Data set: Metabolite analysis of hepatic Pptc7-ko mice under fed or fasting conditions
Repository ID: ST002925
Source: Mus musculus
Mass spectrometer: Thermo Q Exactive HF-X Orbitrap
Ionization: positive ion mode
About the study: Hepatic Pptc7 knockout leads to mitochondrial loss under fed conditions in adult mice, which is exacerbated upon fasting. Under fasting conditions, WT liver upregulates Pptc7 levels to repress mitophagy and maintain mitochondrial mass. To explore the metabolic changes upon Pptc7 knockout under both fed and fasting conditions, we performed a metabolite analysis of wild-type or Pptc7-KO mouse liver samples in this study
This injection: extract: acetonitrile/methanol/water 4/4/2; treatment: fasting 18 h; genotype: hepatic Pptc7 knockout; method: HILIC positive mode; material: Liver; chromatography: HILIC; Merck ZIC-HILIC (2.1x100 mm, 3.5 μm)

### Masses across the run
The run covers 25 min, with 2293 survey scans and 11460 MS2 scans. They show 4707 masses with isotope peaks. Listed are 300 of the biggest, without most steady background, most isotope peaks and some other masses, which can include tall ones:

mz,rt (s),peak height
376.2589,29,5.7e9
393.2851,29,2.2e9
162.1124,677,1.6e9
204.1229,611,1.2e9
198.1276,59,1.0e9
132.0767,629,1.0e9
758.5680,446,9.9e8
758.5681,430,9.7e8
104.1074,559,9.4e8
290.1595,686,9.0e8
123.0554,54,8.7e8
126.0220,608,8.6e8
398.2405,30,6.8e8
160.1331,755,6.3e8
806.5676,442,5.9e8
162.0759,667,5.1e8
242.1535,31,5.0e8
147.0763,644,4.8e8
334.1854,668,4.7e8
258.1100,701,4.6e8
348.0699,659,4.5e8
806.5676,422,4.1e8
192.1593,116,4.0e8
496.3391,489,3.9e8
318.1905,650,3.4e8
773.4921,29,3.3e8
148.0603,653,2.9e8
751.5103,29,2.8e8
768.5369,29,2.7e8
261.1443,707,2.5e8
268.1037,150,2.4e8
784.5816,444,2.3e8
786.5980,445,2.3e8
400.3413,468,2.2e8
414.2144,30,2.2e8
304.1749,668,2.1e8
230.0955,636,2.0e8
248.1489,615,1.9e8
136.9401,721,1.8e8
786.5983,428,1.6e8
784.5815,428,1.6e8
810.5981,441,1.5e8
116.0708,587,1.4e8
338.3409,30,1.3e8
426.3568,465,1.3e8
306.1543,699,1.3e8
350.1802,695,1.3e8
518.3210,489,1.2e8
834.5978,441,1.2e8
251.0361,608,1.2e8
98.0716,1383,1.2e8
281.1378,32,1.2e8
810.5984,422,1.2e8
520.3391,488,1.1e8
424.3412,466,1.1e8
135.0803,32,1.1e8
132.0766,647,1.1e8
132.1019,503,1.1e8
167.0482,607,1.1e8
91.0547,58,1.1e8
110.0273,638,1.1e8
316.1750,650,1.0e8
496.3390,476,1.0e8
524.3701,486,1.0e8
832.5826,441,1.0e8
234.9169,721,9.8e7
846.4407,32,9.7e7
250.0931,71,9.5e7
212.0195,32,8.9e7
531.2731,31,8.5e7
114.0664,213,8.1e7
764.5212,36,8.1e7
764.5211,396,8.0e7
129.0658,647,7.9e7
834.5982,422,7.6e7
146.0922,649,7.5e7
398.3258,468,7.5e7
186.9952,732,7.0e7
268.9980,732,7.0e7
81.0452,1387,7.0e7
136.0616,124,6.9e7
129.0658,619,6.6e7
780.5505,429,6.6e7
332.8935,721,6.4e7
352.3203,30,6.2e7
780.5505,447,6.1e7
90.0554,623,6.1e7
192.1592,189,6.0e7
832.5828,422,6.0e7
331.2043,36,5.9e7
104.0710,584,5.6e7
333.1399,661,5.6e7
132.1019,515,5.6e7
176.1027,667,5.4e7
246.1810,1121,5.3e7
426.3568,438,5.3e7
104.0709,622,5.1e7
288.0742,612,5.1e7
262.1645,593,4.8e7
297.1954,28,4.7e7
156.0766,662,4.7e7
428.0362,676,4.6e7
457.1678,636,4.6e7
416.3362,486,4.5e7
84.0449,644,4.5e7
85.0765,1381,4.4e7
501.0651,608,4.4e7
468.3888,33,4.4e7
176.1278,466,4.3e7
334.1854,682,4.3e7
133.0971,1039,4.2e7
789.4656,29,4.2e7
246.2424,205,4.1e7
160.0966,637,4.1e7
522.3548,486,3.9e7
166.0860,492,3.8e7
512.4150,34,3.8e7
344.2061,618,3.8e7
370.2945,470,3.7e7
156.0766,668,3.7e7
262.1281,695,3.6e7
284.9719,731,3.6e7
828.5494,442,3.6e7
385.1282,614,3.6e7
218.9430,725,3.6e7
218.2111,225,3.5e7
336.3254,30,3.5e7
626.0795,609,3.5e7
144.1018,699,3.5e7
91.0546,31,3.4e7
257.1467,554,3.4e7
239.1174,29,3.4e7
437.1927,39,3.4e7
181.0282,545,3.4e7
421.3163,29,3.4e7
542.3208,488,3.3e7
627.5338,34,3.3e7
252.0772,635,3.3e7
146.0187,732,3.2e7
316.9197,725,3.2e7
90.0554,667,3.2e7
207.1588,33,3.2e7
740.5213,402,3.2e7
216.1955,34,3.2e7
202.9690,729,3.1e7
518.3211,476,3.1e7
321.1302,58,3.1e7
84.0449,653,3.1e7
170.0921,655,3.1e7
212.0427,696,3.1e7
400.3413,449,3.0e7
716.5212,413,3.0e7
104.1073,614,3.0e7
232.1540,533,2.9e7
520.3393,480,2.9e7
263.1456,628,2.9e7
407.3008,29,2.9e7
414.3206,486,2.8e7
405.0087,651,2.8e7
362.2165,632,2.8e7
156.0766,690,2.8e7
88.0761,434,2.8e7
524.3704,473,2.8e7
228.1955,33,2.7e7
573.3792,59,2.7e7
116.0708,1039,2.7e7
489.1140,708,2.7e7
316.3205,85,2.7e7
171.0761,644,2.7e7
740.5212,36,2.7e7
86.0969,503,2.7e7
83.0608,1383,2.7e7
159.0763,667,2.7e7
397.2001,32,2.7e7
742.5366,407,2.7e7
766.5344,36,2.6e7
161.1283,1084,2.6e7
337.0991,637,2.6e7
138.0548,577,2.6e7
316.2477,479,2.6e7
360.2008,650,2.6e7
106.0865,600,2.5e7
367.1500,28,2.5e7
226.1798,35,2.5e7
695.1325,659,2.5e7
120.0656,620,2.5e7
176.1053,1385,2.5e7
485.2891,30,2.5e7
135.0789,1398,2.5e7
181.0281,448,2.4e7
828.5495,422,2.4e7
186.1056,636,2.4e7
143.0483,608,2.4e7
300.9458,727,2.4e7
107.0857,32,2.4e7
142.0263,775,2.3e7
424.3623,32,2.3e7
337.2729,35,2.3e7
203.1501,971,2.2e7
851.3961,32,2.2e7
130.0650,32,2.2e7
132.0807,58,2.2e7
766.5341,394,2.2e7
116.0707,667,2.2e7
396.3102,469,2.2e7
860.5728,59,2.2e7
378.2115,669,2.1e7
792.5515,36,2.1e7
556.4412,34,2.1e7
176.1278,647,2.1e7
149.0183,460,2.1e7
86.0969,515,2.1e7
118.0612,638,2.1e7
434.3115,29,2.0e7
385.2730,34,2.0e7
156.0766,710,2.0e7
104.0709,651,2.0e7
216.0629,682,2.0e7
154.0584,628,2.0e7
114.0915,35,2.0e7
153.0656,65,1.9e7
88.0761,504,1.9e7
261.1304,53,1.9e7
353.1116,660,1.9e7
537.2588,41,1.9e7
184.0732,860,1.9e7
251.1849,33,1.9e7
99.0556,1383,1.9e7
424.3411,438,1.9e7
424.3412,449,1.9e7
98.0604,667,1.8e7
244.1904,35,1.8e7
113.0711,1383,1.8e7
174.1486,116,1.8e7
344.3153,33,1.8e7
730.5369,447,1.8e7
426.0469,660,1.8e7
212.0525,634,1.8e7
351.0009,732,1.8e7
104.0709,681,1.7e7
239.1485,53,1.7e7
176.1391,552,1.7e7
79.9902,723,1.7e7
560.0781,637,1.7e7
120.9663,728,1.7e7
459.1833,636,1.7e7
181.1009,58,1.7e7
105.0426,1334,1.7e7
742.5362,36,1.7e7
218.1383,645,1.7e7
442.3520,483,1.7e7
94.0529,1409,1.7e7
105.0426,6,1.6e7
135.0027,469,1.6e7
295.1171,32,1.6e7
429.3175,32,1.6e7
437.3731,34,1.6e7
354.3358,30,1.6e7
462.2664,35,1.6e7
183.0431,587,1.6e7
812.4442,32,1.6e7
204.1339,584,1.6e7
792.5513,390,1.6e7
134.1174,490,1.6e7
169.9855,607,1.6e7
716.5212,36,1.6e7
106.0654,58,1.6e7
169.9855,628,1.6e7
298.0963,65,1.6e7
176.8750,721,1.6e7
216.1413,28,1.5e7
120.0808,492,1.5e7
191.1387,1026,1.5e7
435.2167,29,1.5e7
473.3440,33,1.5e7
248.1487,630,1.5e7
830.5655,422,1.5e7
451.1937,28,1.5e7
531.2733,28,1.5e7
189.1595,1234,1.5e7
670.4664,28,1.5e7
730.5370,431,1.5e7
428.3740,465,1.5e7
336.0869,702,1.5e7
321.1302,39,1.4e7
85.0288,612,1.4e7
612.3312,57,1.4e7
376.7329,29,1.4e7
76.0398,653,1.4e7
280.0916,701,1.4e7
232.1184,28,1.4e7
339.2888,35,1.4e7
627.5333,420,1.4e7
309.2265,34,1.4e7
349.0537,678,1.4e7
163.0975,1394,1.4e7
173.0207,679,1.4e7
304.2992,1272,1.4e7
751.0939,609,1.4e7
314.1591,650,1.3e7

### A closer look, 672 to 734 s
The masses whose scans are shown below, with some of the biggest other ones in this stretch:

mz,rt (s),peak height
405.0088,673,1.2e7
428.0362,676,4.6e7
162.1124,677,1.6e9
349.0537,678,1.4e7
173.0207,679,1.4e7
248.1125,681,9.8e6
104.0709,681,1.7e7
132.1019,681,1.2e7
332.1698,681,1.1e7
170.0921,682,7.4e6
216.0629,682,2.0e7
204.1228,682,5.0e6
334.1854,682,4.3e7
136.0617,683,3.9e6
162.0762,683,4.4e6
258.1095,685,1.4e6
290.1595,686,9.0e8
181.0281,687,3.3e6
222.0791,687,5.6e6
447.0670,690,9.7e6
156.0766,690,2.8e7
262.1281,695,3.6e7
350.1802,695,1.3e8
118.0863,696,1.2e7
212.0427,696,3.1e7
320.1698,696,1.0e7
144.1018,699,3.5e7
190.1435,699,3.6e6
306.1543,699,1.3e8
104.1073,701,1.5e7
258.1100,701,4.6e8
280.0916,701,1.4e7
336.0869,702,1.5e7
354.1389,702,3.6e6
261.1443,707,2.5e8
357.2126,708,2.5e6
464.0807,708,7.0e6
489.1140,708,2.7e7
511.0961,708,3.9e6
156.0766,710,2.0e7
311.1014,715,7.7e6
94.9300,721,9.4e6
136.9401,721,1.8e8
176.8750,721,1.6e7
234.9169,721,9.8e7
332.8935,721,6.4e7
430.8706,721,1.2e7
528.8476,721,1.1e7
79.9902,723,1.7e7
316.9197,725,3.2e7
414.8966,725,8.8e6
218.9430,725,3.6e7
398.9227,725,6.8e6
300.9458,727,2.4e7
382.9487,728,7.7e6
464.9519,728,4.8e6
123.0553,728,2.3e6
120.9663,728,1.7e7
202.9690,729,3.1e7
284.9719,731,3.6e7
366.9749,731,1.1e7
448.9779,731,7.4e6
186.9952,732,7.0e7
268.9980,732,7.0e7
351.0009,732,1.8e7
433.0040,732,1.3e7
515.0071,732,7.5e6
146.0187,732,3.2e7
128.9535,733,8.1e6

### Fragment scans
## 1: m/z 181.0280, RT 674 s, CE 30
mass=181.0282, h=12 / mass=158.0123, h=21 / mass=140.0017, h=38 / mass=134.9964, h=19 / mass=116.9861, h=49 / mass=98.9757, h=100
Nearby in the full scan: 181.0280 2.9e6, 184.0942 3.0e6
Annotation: Reads as calcium adduct ion (CaC6H9N2O2+).

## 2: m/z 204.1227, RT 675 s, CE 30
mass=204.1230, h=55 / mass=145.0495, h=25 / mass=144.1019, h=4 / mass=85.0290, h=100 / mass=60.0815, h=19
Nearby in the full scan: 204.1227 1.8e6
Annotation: Composition C9H18NO4+; not identified further.
Peak formulas, by exact mass:
- 60.0815 C3H10N+ (loss of C6H8O4)
- 85.0290 C4H5O2+ (loss of C5H13NO2)
- 144.1019 C7H14NO2+ (loss of C2H4O2)
- 145.0495 C6H9O4+ (loss of C3H9N)
- 204.1230 C9H18NO4+ precursor

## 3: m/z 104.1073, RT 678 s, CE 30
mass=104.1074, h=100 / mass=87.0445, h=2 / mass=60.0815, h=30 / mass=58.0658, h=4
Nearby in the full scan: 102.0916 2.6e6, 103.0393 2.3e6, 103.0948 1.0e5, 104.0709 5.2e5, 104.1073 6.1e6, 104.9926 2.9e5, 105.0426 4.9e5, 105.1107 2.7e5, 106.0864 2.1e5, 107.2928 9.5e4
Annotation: Best structure, with high confidence: Choline, C[N+](C)(C)CCO (C5H14NO, [M]+).
Candidates for C5H14NO [M]+, with the chance of each:
- Choline, C[N+](C)(C)CCO, p=0.92
- something else, p=0.08
Peak formulas, by exact mass:
- 58.0658 C3H8N+ dimethyliminium
- 60.0815 C3H10N+ protonated trimethylamine
- 104.1074 C5H14NO+ precursor

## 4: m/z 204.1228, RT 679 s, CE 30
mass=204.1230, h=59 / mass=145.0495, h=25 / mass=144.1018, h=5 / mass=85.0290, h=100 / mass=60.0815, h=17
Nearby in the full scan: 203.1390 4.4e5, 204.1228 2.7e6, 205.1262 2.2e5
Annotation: Composition C9H18NO4+; not identified further.
Peak formulas, by exact mass:
- 60.0815 C3H10N+ (loss of C6H8O4)
- 85.0290 C4H5O2+ (loss of C5H13NO2)
- 144.1018 C7H14NO2+ (loss of C2H4O2)
- 145.0495 C6H9O4+ (loss of C3H9N)
- 204.1230 C9H18NO4+ precursor

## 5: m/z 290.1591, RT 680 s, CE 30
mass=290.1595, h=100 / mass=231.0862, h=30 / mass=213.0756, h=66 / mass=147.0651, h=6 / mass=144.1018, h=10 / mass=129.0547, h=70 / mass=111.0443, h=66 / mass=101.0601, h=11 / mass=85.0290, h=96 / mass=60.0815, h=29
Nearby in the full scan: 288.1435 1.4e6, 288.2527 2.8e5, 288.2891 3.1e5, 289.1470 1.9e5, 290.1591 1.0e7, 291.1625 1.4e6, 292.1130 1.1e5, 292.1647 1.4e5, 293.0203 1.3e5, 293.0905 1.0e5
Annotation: CAR 6:1;O2, C13H23NO6, [M+H]+ (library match).
Peak formulas, by exact mass:
- 60.0815 C3H10N+
- 85.0290 C4H5O2+
- 111.0443 C6H7O2+ (loss of C7H17NO4)
- 129.0547 C6H9O3+ (loss of C7H15NO3)
- 144.1018 C7H14NO2+ (loss of C6H10O4)
- 213.0756 C10H13O5+
- 231.0862 C10H15O6+ (loss of C3H9N)
- 290.1595 C13H24NO6+ precursor

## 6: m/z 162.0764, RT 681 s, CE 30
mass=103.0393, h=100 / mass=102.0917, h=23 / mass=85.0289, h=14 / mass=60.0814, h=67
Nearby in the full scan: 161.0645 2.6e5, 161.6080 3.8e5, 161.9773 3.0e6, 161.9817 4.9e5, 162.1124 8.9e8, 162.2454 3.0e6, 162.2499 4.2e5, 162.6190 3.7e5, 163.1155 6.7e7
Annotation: Composition C6H12NO4+; not identified further.
Candidates for C6H11NO4 [M+H]+, with the chance of each:
- 3-aminoadipic acid, NC(CCC(=O)O)CC(=O)O, p=0.05
- Aminoadipate, NC(CCCC(=O)O)C(=O)O, p=0.04
- 6-amino-4-hydroxy-6-oxohexanoic acid, NC(=O)CC(O)CCC(=O)O, p=0.04
- something else, p=0.87
Peak formulas, by exact mass:
- 60.0814 C3H10N+ (loss of C3H2O4)
- 85.0289 C4H5O2+ (loss of C2H7NO2)
- 103.0393 C4H7O3+ (loss of C2H5NO)

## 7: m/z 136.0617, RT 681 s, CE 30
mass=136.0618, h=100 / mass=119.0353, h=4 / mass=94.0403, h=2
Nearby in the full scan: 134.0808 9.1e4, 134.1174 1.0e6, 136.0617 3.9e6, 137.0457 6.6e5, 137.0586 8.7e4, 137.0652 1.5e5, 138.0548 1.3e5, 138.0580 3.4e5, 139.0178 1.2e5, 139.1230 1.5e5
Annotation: Composition C5H6N5+; not identified further. Possibly formed in the source.
Peak formulas, by exact mass:
- 94.0403 C4H4N3+ (loss of CH2N2)
- 119.0353 C5H3N4+ (loss of NH3)
- 136.0618 C5H6N5+ precursor

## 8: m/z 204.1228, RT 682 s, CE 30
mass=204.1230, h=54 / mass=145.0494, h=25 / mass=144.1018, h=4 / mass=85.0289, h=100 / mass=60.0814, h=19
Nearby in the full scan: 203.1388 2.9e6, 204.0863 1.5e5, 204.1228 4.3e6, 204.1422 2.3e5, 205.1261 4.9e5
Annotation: Composition C9H18NO4+; not identified further.
Peak formulas, by exact mass:
- 60.0814 C3H10N+ (loss of C6H8O4)
- 85.0289 C4H5O2+ (loss of C5H13NO2)
- 144.1018 C7H14NO2+ (loss of C2H4O2)
- 145.0494 C6H9O4+ (loss of C3H9N)
- 204.1230 C9H18NO4+ precursor

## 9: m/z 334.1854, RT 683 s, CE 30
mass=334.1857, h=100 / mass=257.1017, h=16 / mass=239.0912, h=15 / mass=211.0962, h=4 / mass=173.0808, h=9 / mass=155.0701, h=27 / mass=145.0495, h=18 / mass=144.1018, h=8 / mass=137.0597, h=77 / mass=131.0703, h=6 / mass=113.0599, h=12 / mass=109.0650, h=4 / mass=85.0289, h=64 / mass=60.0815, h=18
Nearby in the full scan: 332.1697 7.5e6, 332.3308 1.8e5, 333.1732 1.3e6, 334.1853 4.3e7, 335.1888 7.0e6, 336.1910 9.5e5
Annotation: Composition C15H28NO7+; not identified further.
Peak formulas, by exact mass:
- 60.0815 C3H10N+
- 85.0289 C4H5O2+
- 109.0650 C7H9O+
- 113.0599 C6H9O2+
- 131.0703 C6H11O3+
- 137.0597 C8H9O2+
- 144.1018 C7H14NO2+ (loss of C8H14O5)
- 145.0495 C6H9O4+ (loss of C9H19NO3)
- 155.0701 C8H11O3+ (loss of C7H17NO4)
- 173.0808 C8H13O4+ (loss of C7H15NO3)
- 239.0912 C12H15O5+
- 257.1017 C12H17O6+
- 334.1857 C15H28NO7+ precursor

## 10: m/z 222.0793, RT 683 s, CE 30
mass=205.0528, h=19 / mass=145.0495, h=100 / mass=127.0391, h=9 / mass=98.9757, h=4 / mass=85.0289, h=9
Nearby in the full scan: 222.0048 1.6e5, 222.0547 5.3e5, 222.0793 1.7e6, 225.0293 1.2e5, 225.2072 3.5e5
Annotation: Composition C8H16NO4S+; not identified further.
Peak formulas, by exact mass:
- 85.0289 C4H5O2+ (loss of C4H11NO2S)
- 98.9757 H3O4S+ (loss of C8H13N)
- 127.0391 C6H7O3+
- 145.0495 C6H9O4+ (loss of C2H7NS)
- 205.0528 C8H13O4S+ (loss of NH3)

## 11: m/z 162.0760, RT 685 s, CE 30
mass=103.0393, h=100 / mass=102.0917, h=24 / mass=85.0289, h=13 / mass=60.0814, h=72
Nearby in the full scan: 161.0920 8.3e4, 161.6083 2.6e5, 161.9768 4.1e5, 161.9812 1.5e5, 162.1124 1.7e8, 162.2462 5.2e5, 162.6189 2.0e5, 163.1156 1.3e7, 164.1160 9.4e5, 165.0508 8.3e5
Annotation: Composition C6H12NO4+; not identified further.
Candidates for C6H11NO4 [M+H]+, with the chance of each:
- 3-aminoadipic acid, NC(CCC(=O)O)CC(=O)O, p=0.05
- Aminoadipate, NC(CCCC(=O)O)C(=O)O, p=0.04
- 6-amino-4-hydroxy-6-oxohexanoic acid, NC(=O)CC(O)CCC(=O)O, p=0.04
- something else, p=0.87
Peak formulas, by exact mass:
- 60.0814 C3H10N+ (loss of C3H2O4)
- 85.0289 C4H5O2+ (loss of C2H7NO2)
- 103.0393 C4H7O3+ (loss of C2H5NO)

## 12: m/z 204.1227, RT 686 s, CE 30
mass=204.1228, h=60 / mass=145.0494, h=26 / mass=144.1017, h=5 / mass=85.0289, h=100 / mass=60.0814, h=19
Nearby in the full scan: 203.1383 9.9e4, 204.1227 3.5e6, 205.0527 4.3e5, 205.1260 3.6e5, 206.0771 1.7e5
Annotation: Composition C9H18NO4+; not identified further.
Peak formulas, by exact mass:
- 60.0814 C3H10N+ (loss of C6H8O4)
- 85.0289 C4H5O2+ (loss of C5H13NO2)
- 144.1017 C7H14NO2+ (loss of C2H4O2)
- 145.0494 C6H9O4+ (loss of C3H9N)
- 204.1228 C9H18NO4+ precursor

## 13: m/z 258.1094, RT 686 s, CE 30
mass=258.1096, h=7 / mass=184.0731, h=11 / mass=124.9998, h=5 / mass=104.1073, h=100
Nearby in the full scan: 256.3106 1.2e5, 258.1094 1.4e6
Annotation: Glycero-3-phosphocholine, C8H20NO6P, [M+H]+, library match (level 2). SMILES O(CC(O)CO)P(=O)([O-])OCC[N+](C)(C)C.
Peak formulas, by exact mass:
- 104.1073 C5H14NO+ (loss of C3H7O5P)
- 124.9998 C2H6O4P+ (loss of C6H15NO2)
- 184.0731 C5H15NO4P+ (loss of C3H6O2)
- 258.1096 C8H21NO6P+ precursor

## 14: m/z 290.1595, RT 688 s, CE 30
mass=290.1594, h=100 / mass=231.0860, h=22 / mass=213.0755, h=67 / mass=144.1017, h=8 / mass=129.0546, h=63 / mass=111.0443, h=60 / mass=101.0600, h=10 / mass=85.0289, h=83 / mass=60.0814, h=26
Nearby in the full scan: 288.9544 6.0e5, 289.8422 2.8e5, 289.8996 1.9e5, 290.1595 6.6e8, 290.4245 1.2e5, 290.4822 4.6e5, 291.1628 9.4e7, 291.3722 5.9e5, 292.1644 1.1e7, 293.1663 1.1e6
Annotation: [M+H]+ of CAR 6:1;O2, C13H23NO6; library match, given at the level the spectrum supports. Only the carbons, unsaturation and extra oxygens of the chain are known.
Peak formulas, by exact mass:
- 60.0814 C3H10N+
- 85.0289 C4H5O2+
- 111.0443 C6H7O2+ (loss of C7H17NO4)
- 129.0546 C6H9O3+ (loss of C7H15NO3)
- 144.1017 C7H14NO2+ (loss of C6H10O4)
- 213.0755 C10H13O5+
- 231.0860 C10H15O6+ (loss of C3H9N)
- 290.1594 C13H24NO6+ precursor

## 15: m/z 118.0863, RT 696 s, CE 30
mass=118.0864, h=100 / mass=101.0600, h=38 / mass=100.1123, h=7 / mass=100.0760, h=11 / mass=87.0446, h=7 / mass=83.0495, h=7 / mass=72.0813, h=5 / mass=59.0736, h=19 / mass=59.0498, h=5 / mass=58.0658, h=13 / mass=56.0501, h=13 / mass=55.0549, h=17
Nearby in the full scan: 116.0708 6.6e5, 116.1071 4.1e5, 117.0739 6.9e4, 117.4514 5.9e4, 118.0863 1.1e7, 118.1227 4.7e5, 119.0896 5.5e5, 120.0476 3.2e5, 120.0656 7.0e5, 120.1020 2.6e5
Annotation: Composition C5H12NO2+; not identified further. Possibly formed in the source.
Peak formulas, by exact mass:
- 55.0549 C4H7+ (loss of CH5NO2)
- 56.0501 C3H6N+ (loss of C2H6O2)
- 58.0658 C3H8N+ (loss of C2H4O2)
- 59.0498 C3H7O+ (loss of C2H5NO)
- 72.0813 C4H10N+ (loss of CH2O2)
- 83.0495 C5H7O+ (loss of H2O + NH3)
- 87.0446 C4H7O2+ (loss of CH5N)
- 100.0760 C5H10NO+ (loss of H2O)
- 101.0600 C5H9O2+ (loss of NH3)
- 118.0864 C5H12NO2+ precursor

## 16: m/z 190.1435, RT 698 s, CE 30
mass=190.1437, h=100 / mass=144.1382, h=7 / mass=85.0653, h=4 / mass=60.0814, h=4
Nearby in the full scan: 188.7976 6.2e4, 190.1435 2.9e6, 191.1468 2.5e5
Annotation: Composition C9H20NO3+; not identified further.
Peak formulas, by exact mass:
- 60.0814 C3H10N+ (loss of C6H10O3)
- 85.0653 C5H9O+ (loss of C4H11NO2)
- 144.1382 C8H18NO+ (loss of CH2O2)
- 190.1437 C9H20NO3+ precursor

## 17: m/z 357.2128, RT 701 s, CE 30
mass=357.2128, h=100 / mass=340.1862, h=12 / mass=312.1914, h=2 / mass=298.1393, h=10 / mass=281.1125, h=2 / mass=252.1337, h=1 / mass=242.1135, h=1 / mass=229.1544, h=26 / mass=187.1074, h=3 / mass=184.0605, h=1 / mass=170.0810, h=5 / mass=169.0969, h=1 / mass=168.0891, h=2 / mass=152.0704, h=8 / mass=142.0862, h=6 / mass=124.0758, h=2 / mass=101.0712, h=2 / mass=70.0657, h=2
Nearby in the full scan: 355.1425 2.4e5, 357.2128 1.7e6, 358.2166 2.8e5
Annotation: Ion formula probably C16H29N4O5+.
Peak formulas, by exact mass:
- 70.0657 C4H8N+
- 101.0712 C4H9N2O+
- 124.0758 C7H10NO+
- 142.0862 C7H12NO2+
- 152.0704 C8H10NO2+
- 169.0969 C8H13N2O2+ (loss of C8H16N2O3)
- 170.0810 C8H12NO3+ (loss of C8H17N3O2)
- 184.0605 C8H10NO4+ (loss of C8H19N3O)
- 187.1074 C8H15N2O3+ (loss of C8H14N2O2)
- 229.1544 C11H21N2O3+ (loss of C5H8N2O2)
- 242.1135 C10H16N3O4+ (loss of C6H13NO)
- 252.1337 C12H18N3O3+ (loss of C4H11NO2)
- 298.1393 C13H20N3O5+ (loss of C3H9N)
- 312.1914 C15H26N3O4+ (loss of CH3NO)
- 340.1862 C16H26N3O5+ (loss of NH3)
- 357.2128 C16H29N4O5+ precursor

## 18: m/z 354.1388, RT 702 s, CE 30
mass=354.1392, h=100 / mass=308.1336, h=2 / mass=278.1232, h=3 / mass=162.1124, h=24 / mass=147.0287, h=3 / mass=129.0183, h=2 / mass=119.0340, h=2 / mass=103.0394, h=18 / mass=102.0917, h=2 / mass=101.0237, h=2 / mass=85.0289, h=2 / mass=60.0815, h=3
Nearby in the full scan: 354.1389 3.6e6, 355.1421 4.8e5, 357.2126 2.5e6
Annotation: Ion C13H24NO10+, likely [M+H]+ of C13H23NO10; structure open.
Candidates for C13H23NO10 [M+H]+, with the chance of each:
- C[N+](C)(C)CC(CC(=O)[O-])OC(=O)C(O)C(O)C(O)C(O)C(=O)O (in silico), p=0.17
- something else, p=0.83
Peak formulas, by exact mass:
- 60.0815 C3H10N+
- 85.0289 C4H5O2+
- 101.0237 C4H5O3+
- 102.0917 C5H12NO+
- 103.0394 C4H7O3+
- 119.0340 C4H7O4+
- 129.0183 C5H5O4+
- 147.0287 C5H7O5+
- 162.1124 C7H16NO3+ (loss of C6H8O7)
- 278.1232 C11H20NO7+ (loss of C2H4O3)
- 308.1336 C12H22NO8+ (loss of CH2O2)
- 354.1392 C13H24NO10+ precursor

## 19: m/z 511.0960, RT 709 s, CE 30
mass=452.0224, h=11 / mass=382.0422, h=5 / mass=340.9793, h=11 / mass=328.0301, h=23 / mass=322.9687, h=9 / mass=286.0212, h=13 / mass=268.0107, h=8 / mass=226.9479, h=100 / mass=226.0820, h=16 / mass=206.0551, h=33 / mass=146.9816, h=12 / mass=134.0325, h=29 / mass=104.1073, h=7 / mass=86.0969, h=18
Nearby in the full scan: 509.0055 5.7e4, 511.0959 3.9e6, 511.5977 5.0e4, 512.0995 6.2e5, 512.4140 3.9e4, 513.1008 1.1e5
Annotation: Neutral formula C14H26N4O11P2 ([M+Na]+); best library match Citicoline, SMILES C[N+](C)(C)CCOP(=O)([O-])OP(=O)(O)OCC1OC(n2ccc(N)nc2=O)C(O)C1O.
Peak formulas, by exact mass:
- 86.0969 C5H12N+
- 104.1073 C5H14NO+ choline
- 134.0325 C4H5N3NaO+
- 146.9816 C2H5NaO4P+
- 206.0551 C5H14NNaO4P+
- 226.0820 C9H12N3O4+ (*CC1OC(n2ccc(N)nc2=O)C(O)C1O)
- 226.9479 C2H6NaO7P2+
- 322.9687 C4H9N2O11P2+ (loss of C10H17N2Na)
- 452.0224 C11H17N3NaO11P2+ (loss of C3H9N)

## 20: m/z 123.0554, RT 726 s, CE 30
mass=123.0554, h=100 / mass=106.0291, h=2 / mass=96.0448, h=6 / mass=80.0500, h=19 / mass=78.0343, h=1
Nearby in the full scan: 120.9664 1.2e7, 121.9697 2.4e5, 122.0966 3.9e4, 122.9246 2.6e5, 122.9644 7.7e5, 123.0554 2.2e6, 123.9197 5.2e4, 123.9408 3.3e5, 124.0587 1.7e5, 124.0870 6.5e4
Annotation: [M+H]+ of C6H6N2O; best candidate, uncertain: Nicotinamide, NC(=O)c1cccnc1.
Candidates for C6H6N2O [M+H]+, with the chance of each:
- Nicotinamide, NC(=O)c1cccnc1, p=0.65
- something else, p=0.35
Peak formulas, by exact mass:
- 78.0343 C5H4N+ (loss of CH3NO)
- 80.0500 C5H6N+ (loss of HNCO)
- 96.0448 C5H6NO+ (loss of HCN)
- 106.0291 C6H4NO+ (loss of NH3)
- 123.0554 C6H7N2O+ precursor

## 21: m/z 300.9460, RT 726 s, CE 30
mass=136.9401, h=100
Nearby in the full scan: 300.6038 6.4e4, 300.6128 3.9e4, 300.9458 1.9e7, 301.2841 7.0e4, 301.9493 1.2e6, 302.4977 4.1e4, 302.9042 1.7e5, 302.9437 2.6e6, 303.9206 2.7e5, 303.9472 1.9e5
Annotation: Reads as salt cluster ion (C6H9O6Na2K2+).

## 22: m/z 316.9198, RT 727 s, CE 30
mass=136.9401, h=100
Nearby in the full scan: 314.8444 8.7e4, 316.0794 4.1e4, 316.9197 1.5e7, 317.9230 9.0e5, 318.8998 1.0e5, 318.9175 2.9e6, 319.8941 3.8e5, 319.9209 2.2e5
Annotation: Reads as inorganic or metal-containing ion.

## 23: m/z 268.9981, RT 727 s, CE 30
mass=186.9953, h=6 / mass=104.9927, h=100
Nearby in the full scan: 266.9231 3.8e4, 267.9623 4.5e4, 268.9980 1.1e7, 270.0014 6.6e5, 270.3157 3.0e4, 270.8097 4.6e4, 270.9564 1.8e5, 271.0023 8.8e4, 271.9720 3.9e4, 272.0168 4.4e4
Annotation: Reads as salt cluster ion (C6H9O6Na4+).

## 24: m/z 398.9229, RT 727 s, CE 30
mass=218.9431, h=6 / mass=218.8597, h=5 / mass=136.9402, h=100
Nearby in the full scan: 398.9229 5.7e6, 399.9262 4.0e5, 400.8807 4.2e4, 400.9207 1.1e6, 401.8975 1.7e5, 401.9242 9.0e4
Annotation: Reads as inorganic or metal-containing ion.

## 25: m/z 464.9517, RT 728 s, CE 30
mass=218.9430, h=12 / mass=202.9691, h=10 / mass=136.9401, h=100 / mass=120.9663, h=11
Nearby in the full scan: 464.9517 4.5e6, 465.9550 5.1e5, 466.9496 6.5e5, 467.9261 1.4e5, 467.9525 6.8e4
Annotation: Reads as inorganic or metal-containing ion.

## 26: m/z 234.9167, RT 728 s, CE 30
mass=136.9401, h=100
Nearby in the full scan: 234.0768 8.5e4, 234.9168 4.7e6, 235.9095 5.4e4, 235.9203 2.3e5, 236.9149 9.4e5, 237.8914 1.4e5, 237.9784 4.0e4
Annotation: Reads as salt cluster ion (C2H6O6PK2+). This scan alone may not settle the call.

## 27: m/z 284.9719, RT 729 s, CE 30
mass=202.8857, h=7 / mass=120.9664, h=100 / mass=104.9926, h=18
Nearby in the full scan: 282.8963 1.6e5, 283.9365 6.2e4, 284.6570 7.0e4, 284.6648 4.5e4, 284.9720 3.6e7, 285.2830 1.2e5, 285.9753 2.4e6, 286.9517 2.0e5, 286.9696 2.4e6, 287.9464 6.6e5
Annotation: Reads as inorganic or metal-containing ion.

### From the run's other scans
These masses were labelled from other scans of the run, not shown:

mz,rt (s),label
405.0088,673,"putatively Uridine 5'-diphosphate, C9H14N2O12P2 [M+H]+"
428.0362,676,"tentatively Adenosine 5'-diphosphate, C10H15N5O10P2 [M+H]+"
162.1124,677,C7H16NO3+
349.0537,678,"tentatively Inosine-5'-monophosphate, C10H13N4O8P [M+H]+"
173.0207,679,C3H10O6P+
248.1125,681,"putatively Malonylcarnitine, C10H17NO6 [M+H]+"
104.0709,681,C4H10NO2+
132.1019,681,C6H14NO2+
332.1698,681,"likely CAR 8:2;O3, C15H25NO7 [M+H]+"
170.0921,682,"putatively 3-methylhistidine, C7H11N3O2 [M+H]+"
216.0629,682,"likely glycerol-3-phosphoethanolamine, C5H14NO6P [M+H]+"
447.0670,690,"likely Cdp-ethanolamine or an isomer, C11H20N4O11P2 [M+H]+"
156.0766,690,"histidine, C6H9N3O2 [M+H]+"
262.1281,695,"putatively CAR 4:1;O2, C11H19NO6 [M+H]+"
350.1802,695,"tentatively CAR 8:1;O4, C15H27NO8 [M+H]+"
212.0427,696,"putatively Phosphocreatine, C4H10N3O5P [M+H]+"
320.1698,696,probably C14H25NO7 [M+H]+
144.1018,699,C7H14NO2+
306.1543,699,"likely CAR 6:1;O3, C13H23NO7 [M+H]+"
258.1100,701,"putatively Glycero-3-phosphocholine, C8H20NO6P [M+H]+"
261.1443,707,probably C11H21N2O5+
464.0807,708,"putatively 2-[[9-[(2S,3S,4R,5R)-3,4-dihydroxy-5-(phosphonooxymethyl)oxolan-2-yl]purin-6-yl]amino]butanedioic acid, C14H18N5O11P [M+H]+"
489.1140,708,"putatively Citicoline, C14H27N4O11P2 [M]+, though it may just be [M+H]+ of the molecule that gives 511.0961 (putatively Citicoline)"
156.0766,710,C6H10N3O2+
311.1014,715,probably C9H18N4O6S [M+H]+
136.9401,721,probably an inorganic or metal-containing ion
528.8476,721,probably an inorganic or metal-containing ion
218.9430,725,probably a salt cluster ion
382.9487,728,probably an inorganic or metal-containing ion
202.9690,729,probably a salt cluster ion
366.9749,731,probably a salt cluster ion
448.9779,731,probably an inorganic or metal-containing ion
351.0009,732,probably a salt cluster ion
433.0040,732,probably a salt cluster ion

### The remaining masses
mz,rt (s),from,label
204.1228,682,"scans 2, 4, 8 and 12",C9H18NO4+
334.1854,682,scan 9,C15H28NO7+
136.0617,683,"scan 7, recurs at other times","C5H6N5+ (perhaps background, or a peak's tail)"
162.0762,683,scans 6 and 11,C6H12NO4+
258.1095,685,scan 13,"putatively Glycero-3-phosphocholine, C8H20NO6P [M+H]+"
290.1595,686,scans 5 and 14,"putatively CAR 6:1;O2, C13H23NO6 [M+H]+"
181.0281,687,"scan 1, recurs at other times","probably a calcium adduct ion (perhaps background, or a peak's tail)"
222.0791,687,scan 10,C8H16NO4S+
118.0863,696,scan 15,C5H12NO2+
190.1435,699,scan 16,C9H20NO3+
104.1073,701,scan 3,"Choline, C5H14NO [M]+"
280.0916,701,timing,probably [M+Na]+ of the molecule that gives 258.1100 (putatively Glycero-3-phosphocholine)
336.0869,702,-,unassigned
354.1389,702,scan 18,probably C13H23NO10 [M+H]+
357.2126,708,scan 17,tentatively C16H29N4O5+
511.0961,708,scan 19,"putatively Citicoline, C14H26N4O11P2 [M+Na]+"
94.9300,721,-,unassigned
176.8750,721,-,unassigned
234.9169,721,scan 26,probably a salt cluster ion
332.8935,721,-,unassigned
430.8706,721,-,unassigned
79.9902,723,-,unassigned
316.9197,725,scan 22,probably an inorganic or metal-containing ion
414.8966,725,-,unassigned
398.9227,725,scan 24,probably an inorganic or metal-containing ion
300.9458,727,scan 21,probably a salt cluster ion
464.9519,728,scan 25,probably an inorganic or metal-containing ion
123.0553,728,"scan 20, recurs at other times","tentatively Nicotinamide, C6H6N2O [M+H]+ (perhaps background, or a peak's tail)"
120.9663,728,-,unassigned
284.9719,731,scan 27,probably an inorganic or metal-containing ion
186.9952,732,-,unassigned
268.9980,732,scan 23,probably a salt cluster ion
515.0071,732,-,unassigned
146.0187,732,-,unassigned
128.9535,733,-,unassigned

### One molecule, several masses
- At 701 s, 2 masses probably come from one molecule, putatively Glycero-3-phosphocholine (C8H20NO6P): 258.1100 [M+H]+ and 280.0916 [M+Na]+.